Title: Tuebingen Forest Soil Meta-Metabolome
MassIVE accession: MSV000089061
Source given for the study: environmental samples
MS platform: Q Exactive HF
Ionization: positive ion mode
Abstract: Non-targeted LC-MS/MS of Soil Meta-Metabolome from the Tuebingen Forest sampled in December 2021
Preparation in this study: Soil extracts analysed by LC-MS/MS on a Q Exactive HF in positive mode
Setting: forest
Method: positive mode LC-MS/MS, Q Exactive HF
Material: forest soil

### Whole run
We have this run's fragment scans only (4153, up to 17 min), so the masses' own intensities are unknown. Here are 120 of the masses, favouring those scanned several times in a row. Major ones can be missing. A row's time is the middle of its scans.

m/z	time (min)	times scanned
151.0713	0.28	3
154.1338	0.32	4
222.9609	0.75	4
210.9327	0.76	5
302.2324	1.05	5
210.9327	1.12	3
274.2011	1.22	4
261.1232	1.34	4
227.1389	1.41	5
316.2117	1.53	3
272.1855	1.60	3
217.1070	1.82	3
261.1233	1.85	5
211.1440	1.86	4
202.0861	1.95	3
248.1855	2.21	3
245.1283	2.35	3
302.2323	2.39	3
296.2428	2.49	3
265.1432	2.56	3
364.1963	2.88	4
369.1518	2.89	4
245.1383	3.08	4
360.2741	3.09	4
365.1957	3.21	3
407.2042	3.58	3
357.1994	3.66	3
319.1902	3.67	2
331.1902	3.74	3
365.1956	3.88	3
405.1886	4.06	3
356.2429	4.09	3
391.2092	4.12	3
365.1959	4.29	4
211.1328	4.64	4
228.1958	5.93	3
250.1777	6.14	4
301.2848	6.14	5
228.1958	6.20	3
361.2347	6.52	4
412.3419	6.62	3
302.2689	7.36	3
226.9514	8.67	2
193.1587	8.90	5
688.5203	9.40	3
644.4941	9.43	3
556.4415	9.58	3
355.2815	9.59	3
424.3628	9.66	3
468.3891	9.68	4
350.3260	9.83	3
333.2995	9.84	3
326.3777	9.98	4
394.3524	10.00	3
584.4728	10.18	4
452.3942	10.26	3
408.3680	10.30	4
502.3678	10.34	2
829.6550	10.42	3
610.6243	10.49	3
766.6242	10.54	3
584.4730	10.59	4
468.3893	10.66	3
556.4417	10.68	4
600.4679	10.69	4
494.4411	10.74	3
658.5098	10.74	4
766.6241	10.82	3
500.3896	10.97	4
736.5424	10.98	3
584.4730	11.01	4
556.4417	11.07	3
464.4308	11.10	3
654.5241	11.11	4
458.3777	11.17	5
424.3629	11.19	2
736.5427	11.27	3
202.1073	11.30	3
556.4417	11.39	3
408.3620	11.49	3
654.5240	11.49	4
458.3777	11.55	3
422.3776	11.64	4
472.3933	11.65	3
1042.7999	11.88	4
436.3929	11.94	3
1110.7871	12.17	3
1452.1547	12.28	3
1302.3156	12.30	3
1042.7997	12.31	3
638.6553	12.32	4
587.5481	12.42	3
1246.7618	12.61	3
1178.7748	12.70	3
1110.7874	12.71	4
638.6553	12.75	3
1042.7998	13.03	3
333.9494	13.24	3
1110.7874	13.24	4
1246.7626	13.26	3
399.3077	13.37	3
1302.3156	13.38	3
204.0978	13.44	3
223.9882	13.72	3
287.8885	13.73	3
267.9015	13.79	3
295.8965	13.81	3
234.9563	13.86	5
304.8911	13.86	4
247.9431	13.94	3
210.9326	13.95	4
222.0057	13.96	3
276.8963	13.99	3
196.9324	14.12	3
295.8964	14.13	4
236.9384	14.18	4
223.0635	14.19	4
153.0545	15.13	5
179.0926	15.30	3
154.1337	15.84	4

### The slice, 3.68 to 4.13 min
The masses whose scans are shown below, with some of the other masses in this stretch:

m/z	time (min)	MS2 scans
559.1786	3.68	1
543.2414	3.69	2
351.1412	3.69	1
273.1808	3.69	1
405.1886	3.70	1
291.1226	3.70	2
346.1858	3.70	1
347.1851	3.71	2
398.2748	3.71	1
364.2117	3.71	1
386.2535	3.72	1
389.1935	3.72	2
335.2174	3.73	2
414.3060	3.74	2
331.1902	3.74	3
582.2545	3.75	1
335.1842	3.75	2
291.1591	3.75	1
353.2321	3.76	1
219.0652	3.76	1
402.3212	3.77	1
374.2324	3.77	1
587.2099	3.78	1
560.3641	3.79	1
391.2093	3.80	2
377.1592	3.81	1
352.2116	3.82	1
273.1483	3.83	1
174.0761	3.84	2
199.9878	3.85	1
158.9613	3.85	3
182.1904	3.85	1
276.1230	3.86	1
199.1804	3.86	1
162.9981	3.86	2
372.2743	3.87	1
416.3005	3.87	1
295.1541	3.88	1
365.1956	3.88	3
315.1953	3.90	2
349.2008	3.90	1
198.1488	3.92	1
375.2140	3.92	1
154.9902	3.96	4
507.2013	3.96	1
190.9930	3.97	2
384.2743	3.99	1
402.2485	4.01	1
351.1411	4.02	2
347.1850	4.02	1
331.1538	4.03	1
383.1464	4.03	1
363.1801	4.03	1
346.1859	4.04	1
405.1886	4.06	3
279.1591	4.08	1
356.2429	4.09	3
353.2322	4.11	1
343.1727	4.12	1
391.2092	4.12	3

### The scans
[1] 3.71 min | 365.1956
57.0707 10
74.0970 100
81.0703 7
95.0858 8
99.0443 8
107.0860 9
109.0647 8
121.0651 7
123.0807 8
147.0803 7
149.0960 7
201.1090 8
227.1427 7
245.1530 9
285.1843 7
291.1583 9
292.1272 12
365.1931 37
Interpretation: Likely formula C20H28O6 ([M+H]+, ion C20H29O6+). Some main peaks are unassigned, so the spectrum may be mixed.

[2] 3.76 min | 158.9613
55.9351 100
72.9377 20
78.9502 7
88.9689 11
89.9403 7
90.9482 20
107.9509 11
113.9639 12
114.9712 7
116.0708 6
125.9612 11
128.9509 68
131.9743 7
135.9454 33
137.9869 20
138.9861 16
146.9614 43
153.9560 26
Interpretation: Likely salt cluster ion.

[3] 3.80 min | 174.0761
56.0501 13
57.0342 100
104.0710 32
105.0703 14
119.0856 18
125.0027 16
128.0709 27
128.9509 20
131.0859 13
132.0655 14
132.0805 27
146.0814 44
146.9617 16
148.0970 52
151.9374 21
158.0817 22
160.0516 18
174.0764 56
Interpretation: Composition C7H12NO4+; not identified further.

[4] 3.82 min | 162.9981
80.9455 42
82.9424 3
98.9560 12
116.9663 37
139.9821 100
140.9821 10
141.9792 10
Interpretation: Likely inorganic or metal-containing ion.

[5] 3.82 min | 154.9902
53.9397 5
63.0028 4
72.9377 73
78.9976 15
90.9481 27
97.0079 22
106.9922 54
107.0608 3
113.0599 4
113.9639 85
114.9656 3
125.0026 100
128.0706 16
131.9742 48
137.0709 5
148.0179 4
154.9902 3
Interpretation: Likely iron adduct ion: FeC4H7N2O+.

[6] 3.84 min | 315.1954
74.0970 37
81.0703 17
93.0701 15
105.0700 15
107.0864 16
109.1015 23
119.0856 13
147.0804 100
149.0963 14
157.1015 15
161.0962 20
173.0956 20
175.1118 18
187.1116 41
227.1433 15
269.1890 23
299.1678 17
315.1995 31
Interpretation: Likely formula C20H26O3 ([M+H]+, ion C20H27O3+).
Chance of each structure for C20H26O3 [M+H]+: 12-Oxograndiflorenic acid, C=C1CC23CCC4C(C)(C(=O)O)CCCC4(C)C2=CC(=O)C1C3, p=0.06 | CC(C)c1ccc2c(c1)C(=O)CC1C(C)(C(=O)O)CCCC21C, p=0.04 | none of these, p=0.90
Peak formulas, by exact mass: 315.1995 = precursor | 227.1433 = C16H19O+ loss of C4H8O2 | 187.1116 = C13H15O+ | 175.1118 = C12H15O+ | 173.0956 = C12H13O+ | 161.0962 = C11H13O+ | 157.1015 = C12H13+ | 149.0963 = C10H13O+ | 147.0804 = C10H11O+ | 119.0856 = C9H11+ | 109.1015 = C8H13+ | 107.0864 = C8H11+ | 105.0700 = C8H9+ | 93.0701 = C7H9+ | 81.0703 = C6H9+

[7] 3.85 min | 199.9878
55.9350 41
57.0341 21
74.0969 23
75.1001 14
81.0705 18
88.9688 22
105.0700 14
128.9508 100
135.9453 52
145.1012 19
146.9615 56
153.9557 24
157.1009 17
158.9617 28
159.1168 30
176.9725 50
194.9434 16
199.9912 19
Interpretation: Likely inorganic or metal-containing ion. A better scan would help confirm this.

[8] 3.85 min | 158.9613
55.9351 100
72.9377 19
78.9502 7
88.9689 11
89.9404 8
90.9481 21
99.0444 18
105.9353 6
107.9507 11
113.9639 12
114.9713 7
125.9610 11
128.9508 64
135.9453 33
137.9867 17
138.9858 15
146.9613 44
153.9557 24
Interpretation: Likely salt cluster ion.

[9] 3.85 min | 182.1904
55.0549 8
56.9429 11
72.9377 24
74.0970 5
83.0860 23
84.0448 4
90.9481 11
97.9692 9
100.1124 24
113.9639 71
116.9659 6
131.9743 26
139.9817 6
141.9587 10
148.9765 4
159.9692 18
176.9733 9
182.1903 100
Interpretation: Tentative composition C12H24N+. Some main peaks are unassigned, so the spectrum may be mixed.

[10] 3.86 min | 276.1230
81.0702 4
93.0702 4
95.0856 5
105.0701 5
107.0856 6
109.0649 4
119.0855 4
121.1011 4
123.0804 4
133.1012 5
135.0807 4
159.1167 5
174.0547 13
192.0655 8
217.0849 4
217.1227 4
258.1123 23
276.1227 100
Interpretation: Composition C15H18NO4+; not identified further.
Peak formulas, by exact mass: 276.1227 = precursor | 258.1123 = C15H16NO3+ loss of H2O | 217.1227 = C14H17O2+ loss of CHNO2 | 192.0655 = C10H10NO3+ loss of C5H8O | 174.0547 = C10H8NO2+ | 159.1167 = C12H15+ | 135.0807 = C9H11O+ | 133.1012 = C10H13+ | 123.0804 = C8H11O+ | 121.1011 = C9H13+ | 119.0855 = C9H11+ | 109.0649 = C7H9O+ | 107.0856 = C8H11+ | 105.0701 = C8H9+ | 95.0856 = C7H11+ | 93.0702 = C7H9+ | 81.0702 = C6H9+

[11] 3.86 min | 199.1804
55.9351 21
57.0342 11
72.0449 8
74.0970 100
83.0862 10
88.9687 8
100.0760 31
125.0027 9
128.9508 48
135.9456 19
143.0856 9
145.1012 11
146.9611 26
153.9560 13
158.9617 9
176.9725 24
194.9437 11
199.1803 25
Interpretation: Composition C11H23N2O+; not identified further. A better scan would help confirm this.

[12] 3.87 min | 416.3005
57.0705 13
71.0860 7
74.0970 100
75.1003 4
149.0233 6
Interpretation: Tentative composition C22H42NO6+.
Peak formulas, by exact mass: 149.0233 = C8H5O3+ | 71.0860 = C5H11+ | 57.0705 = C4H9+

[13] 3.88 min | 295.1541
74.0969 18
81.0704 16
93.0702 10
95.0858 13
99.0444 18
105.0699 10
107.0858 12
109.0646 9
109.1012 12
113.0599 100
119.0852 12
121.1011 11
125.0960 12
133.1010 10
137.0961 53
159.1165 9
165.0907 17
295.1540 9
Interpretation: Likely formula C16H22O5 ([M+H]+, ion C16H23O5+).
Peak formulas, by exact mass: 295.1540 = precursor | 165.0907 = C10H13O2+ | 159.1165 = C12H15+ | 137.0961 = C9H13O+ | 133.1010 = C10H13+ | 125.0960 = C8H13O+ | 121.1011 = C9H13+ | 119.0852 = C9H11+ | 113.0599 = C6H9O2+ | 109.1012 = C8H13+ | 109.0646 = C7H9O+ | 107.0858 = C8H11+ | 105.0699 = C8H9+ | 99.0444 = C5H7O2+ | 95.0858 = C7H11+ | 93.0702 = C7H9+ | 81.0704 = C6H9+

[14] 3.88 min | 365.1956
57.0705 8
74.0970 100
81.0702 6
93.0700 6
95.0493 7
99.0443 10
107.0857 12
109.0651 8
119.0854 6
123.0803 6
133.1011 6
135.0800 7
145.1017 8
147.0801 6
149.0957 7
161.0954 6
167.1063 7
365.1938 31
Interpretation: Tentative composition C20H29O6+. Some main peaks are unassigned, so the spectrum may be mixed.

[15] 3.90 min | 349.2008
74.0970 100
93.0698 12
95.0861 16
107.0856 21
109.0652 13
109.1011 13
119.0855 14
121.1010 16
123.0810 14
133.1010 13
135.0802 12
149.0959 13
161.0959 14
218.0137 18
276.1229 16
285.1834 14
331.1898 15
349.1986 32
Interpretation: Composition C20H29O5+; not identified further.
Peak formulas, by exact mass: 349.1986 = precursor | 161.0959 = C11H13O+ | 149.0959 = C10H13O+ | 135.0802 = C9H11O+ | 133.1010 = C10H13+ | 123.0810 = C8H11O+ | 121.1010 = C9H13+ | 119.0855 = C9H11+ | 109.1011 = C8H13+ | 109.0652 = C7H9O+ | 107.0856 = C8H11+ | 95.0861 = C7H11+ | 93.0698 = C7H9+

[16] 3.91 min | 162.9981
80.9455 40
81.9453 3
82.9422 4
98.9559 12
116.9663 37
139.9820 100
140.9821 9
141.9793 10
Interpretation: Likely inorganic or metal-containing ion.

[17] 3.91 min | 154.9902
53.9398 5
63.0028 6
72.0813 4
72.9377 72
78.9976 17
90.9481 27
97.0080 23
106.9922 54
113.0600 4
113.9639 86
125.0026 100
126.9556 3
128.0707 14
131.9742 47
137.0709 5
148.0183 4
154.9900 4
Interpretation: Likely iron adduct ion: FeC4H7N2O+.

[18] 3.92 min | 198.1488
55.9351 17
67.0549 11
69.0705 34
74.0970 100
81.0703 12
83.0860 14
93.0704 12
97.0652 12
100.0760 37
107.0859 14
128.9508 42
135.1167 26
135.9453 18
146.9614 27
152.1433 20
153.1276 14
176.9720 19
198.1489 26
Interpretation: Tentative composition C11H20NO2+.
Peak formulas, by exact mass: 198.1489 = precursor | 153.1276 = C10H17O+ loss of CH3NO | 152.1433 = C10H18N+ loss of CH2O2 | 135.1167 = C10H15+ loss of CH5NO2 | 107.0859 = C8H11+ loss of C3H9NO2 | 100.0760 = C5H10NO+ loss of C6H10O | 97.0652 = C6H9O+ | 93.0704 = C7H9+ | 83.0860 = C6H11+ | 81.0703 = C6H9+ | 74.0970 = C4H12N+ | 69.0705 = C5H9+ | 67.0549 = C5H7+

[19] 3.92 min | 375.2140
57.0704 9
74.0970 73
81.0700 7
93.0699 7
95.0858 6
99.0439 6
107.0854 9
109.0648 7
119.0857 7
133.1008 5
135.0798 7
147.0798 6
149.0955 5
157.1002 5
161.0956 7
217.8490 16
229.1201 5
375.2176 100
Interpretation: Fragments with one fitting formula: 119.0857 C9H11+, 109.0648 C7H9O+, 107.0854 C8H11+, 99.0439 C5H7O2+, 95.0858 C7H11+, 93.0699 C7H9+, 81.0700 C6H9+, 74.0970 C4H12N+, 57.0704 C4H9+.

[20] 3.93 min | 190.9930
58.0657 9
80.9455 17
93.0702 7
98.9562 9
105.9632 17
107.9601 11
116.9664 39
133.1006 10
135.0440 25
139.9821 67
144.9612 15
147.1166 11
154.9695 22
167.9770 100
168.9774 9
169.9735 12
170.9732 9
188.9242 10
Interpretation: Likely inorganic or metal-containing ion.

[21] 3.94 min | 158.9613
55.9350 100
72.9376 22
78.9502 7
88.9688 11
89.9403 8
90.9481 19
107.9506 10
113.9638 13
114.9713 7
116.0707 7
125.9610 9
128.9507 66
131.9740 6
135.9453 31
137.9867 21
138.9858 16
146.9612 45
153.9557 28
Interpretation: Likely salt cluster ion.

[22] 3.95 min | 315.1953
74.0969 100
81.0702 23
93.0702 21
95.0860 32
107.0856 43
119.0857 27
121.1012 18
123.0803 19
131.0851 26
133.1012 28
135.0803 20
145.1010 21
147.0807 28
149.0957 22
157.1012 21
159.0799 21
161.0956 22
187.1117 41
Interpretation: Composition C20H27O3+; not identified further.
Peak formulas, by exact mass: 187.1117 = C13H15O+ | 161.0956 = C11H13O+ | 159.0799 = C11H11O+ | 157.1012 = C12H13+ | 149.0957 = C10H13O+ | 147.0807 = C10H11O+ | 145.1010 = C11H13+ | 135.0803 = C9H11O+ | 133.1012 = C10H13+ | 131.0851 = C10H11+ | 123.0803 = C8H11O+ | 121.1012 = C9H13+ | 119.0857 = C9H11+ | 107.0856 = C8H11+ | 95.0860 = C7H11+ | 93.0702 = C7H9+ | 81.0702 = C6H9+

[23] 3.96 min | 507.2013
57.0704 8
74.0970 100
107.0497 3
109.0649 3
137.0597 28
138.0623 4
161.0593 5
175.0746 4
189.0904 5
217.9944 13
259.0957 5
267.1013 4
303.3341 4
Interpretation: Fragments with one fitting formula: 74.0970 C4H12N+, 57.0704 C4H9+.

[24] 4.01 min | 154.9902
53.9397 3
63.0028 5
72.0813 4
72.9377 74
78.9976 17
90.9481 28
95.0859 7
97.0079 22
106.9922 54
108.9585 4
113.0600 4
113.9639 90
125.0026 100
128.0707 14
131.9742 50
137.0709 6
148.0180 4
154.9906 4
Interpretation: Likely iron adduct ion: FeC4H7N2O+.

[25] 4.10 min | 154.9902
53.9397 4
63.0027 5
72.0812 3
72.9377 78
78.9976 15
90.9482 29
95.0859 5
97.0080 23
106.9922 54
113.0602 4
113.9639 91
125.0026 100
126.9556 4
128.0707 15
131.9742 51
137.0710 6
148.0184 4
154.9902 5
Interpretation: Likely iron adduct ion: FeC4H7N2O+.

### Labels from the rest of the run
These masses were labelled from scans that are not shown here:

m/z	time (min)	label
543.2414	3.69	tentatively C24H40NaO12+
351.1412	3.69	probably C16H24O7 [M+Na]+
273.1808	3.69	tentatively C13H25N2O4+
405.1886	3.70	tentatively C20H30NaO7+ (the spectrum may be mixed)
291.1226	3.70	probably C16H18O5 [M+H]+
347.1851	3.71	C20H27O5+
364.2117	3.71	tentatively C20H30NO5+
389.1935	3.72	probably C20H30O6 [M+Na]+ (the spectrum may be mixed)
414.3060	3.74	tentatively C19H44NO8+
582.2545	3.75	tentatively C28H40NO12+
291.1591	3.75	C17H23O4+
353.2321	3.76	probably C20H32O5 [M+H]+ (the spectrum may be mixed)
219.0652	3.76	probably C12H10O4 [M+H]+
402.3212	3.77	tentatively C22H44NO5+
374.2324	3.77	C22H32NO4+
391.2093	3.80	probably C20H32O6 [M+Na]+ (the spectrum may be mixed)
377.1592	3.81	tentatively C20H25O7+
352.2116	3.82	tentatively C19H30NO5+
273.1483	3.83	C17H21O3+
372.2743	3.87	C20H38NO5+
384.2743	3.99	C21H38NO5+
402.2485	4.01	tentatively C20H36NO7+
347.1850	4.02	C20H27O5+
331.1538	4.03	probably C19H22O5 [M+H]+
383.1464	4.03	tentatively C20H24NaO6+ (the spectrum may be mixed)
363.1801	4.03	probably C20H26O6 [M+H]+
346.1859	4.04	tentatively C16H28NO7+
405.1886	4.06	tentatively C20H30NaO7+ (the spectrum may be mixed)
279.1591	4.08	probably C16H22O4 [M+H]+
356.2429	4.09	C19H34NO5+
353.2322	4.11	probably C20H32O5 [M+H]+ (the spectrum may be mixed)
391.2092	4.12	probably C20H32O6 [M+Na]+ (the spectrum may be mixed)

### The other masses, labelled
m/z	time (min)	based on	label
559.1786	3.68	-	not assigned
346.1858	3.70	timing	probably [M+NH4]+ of the molecule that gives 351.1412 (C16H24O7)
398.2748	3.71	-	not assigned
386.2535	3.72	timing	probably [M+NH4]+ of the molecule that gives 391.2093 (C20H32O6)
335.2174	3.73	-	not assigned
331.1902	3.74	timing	probably [M+H-2H2O]+ of the molecule that gives 389.1935 (C20H30O6)
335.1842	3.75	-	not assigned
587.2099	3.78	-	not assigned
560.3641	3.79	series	likely an ethoxylated polymer, one of a series 44.026 Da apart in neutral mass
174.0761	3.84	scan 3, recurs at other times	probably C7H12NO4+ (perhaps background, or a peak's tail)
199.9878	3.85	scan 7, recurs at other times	probably an inorganic or metal-containing ion (perhaps background, or a peak's tail)
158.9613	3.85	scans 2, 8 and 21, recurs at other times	probably a salt cluster ion (perhaps background, or a peak's tail)
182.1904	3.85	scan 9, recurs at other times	tentatively C12H24N+ (the spectrum may be mixed) (perhaps background, or a peak's tail)
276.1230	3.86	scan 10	C15H18NO4+
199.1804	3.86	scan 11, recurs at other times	probably C11H23N2O+ (perhaps background, or a peak's tail)
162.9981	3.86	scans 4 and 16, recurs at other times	probably an inorganic or metal-containing ion (perhaps background, or a peak's tail)
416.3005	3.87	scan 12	tentatively C22H42NO6+
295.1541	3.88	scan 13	probably C16H22O5 [M+H]+
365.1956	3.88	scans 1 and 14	probably C20H28O6 [M+H]+ (the spectrum may be mixed)
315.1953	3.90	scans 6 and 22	probably C20H26O3 [M+H]+
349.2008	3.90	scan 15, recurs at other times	C20H29O5+ (perhaps background, or a peak's tail)
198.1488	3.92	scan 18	tentatively C11H20NO2+
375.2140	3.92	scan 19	not assigned
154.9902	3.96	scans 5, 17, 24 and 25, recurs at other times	probably an iron adduct ion (perhaps background, or a peak's tail)
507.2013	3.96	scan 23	not assigned
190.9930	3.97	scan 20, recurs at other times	probably an inorganic or metal-containing ion (perhaps background, or a peak's tail)
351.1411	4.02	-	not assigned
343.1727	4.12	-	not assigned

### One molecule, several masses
- At 3.69 min, 2 masses probably come from one molecule, C16H24O7: 351.1412 [M+Na]+ and 346.1858 [M+NH4]+.
- At 3.72 min, 2 masses probably come from one molecule, C20H30O6: 389.1935 [M+Na]+ and 331.1902 [M+H-2H2O]+.
- At 3.80 min, 2 masses probably come from one molecule, C20H32O6: 391.2093 [M+Na]+ and 386.2535 [M+NH4]+.